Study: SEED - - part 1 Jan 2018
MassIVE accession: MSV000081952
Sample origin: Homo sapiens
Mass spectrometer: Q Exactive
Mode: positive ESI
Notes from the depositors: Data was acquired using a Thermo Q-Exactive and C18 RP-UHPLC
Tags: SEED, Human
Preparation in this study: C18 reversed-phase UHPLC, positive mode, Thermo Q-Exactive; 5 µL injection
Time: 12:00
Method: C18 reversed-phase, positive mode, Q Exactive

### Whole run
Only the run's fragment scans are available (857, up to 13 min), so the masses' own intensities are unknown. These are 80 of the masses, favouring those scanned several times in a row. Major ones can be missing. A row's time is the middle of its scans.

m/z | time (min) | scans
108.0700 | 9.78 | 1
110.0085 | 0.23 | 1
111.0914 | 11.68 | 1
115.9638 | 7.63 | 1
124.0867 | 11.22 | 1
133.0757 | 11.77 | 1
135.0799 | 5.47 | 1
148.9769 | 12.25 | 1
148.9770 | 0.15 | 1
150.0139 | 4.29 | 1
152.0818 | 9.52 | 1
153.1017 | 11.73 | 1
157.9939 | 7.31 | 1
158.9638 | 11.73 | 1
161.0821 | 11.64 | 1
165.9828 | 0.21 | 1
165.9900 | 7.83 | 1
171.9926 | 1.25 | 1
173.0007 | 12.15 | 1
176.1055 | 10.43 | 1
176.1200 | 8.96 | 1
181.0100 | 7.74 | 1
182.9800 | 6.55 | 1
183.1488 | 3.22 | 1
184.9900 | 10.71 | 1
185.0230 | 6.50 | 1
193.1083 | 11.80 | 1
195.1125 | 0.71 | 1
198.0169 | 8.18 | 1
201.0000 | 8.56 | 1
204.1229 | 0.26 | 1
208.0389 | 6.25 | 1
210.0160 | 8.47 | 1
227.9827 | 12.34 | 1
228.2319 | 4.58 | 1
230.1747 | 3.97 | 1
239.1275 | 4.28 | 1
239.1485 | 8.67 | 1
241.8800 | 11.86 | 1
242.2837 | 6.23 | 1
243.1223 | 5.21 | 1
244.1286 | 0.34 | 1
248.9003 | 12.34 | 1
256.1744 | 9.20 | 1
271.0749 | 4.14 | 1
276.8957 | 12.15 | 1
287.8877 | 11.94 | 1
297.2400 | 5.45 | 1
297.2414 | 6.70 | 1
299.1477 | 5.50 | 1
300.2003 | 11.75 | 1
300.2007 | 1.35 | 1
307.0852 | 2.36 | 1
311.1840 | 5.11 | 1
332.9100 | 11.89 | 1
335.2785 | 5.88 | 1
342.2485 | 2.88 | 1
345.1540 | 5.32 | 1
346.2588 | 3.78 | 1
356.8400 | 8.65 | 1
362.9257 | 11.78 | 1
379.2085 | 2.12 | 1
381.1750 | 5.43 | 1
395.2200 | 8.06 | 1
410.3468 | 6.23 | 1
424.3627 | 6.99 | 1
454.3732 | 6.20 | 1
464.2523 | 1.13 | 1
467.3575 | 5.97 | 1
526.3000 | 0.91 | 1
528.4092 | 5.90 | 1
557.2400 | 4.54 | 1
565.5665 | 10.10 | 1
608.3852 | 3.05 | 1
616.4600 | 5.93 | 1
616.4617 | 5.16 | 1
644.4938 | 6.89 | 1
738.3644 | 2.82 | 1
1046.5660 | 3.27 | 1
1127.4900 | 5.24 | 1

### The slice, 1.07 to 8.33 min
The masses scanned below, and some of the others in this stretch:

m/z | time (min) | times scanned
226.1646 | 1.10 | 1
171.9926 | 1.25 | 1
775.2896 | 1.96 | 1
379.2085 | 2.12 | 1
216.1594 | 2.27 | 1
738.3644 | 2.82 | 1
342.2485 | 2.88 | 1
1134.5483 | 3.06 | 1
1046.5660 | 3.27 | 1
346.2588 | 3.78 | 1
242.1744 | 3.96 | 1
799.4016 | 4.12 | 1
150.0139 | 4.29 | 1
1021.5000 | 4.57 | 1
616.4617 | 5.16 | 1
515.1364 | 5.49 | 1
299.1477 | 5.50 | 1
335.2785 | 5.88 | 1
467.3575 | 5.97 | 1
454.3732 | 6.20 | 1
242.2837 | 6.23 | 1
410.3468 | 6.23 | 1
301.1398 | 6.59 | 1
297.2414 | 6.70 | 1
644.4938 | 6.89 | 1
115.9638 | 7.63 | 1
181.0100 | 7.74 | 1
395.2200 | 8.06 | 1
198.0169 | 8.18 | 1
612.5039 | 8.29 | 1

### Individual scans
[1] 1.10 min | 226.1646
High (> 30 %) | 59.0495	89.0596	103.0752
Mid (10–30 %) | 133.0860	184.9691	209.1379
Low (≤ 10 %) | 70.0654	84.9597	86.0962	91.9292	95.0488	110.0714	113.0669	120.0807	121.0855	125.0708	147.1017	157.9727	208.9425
Neutral losses: NH3 to 209.1379. Likely COCCOCCOCCOCCO (C9H20O5, [M+NH4]+). Estimated probability 0.76. Likely class: Organooxygen compounds.
Possible structures for C9H20O5 [M+NH4]+ (probability): COCCOCCOCCOCCO: 0.76; something else: 0.24

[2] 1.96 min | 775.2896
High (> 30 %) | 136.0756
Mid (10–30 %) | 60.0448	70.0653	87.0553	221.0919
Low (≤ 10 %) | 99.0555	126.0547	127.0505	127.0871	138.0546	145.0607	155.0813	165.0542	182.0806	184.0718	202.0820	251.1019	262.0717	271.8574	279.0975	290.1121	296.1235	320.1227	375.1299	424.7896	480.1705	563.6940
Ion formula probably C33H43N8O14+. Estimated probability 0.69.

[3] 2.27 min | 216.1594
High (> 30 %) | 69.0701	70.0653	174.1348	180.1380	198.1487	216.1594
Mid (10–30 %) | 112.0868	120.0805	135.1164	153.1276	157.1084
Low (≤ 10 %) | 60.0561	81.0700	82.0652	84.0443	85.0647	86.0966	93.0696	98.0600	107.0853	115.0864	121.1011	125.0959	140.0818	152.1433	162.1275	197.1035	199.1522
Neutral losses: H2O to 198.1487, 2 H2O to 180.1380. Ion C11H22NO3+, likely [M+H]+ of C11H21NO3; structure open. Estimated probability 0.88.

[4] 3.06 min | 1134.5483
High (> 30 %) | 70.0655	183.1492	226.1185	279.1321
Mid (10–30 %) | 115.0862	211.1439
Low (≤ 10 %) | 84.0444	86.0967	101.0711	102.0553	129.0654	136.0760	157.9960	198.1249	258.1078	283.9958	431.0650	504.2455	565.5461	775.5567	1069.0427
Ion formula probably C54H76N11O16+. Estimated probability 0.61.

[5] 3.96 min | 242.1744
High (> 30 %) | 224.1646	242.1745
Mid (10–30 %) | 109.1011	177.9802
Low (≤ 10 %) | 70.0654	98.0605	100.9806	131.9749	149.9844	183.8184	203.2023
Neutral losses: H2O to 224.1646. Ion formula probably C13H24NO3+. Estimated probability 0.89.

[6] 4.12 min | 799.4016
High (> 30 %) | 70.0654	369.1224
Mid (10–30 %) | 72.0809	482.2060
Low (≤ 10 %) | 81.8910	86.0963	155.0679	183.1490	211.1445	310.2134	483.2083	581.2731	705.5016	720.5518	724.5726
Fragments with one fitting formula: 86.0963 C5H12N+, 72.0809 C4H10N+, 70.0654 C4H8N+.

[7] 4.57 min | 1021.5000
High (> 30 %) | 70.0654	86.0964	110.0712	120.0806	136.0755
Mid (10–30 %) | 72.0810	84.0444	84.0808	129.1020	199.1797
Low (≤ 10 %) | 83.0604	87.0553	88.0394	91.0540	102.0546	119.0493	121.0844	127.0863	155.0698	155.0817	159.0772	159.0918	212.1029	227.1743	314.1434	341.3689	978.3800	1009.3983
Fragments with one fitting formula: 136.0755 C8H10NO+, 120.0806 C8H10N+, 110.0712 C5H8N3+, 86.0964 C5H12N+, 70.0654 C4H8N+.

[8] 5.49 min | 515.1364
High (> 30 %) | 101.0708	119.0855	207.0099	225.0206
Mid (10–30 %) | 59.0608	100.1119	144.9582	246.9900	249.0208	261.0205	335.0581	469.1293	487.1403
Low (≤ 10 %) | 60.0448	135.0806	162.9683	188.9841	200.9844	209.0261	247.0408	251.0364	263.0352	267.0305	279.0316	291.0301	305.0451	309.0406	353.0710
Fragments with one fitting formula: 119.0855 C9H11+, 101.0708 C4H9N2O+, 100.1119 C6H14N+, 60.0448 C2H6NO+, 59.0608 C2H7N2+. Formula candidates: C29H24ClN2O5+, score 0.09.

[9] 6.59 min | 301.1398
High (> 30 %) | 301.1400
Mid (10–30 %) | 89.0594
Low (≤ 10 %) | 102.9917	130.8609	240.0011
Composition C16H22NaO4+; not identified further. Another ion of the same compound would help confirm this.

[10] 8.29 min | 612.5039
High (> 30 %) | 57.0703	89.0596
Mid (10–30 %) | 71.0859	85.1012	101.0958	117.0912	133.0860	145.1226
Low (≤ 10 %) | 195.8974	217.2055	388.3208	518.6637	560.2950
[M+NH4]+ of C32H66O9; a weak lead is CCCCCCCCCCCCOCCOCCOCCOCCOCCOCCOCCOCCOCCCC or something close to it. Estimated probability 0.63.

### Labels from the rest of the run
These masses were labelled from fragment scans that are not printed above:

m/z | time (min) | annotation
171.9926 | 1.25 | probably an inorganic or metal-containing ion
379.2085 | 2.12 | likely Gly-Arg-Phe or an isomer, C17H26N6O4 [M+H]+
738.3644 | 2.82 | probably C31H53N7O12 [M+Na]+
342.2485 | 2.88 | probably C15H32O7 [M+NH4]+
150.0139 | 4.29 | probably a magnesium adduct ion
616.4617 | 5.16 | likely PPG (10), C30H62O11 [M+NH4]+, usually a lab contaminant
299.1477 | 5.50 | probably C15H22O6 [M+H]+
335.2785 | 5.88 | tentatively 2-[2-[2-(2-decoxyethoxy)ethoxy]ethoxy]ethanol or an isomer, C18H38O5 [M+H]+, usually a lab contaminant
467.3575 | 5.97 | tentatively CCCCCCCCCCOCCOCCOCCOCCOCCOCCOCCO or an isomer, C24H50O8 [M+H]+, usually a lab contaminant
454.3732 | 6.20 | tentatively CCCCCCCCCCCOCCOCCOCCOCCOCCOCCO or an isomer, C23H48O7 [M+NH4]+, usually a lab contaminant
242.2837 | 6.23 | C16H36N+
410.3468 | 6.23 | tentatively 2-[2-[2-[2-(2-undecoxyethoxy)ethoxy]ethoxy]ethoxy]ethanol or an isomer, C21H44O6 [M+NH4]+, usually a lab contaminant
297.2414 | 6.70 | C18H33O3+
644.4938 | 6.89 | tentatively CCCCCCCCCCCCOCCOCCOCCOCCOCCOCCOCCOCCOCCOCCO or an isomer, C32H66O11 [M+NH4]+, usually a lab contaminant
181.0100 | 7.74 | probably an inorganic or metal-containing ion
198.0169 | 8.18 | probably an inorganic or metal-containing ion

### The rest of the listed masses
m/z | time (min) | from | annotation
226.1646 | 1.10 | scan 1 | likely COCCOCCOCCOCCO, C9H20O5 [M+NH4]+, usually a lab contaminant
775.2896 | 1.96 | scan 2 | tentatively C33H43N8O14+
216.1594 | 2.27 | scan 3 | probably C11H21NO3 [M+H]+
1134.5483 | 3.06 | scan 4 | tentatively C54H76N11O16+
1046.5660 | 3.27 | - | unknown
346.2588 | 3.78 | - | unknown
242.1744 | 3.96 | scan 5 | tentatively C13H24NO3+
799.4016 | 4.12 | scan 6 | unknown
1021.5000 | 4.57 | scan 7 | unknown
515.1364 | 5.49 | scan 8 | unknown
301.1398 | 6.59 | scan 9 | probably C16H22NaO4+
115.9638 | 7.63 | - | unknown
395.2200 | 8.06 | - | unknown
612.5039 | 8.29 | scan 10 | tentatively CCCCCCCCCCCCOCCOCCOCCOCCOCCOCCOCCOCCOCCCC or an isomer, C32H66O9 [M+NH4]+, usually a lab contaminant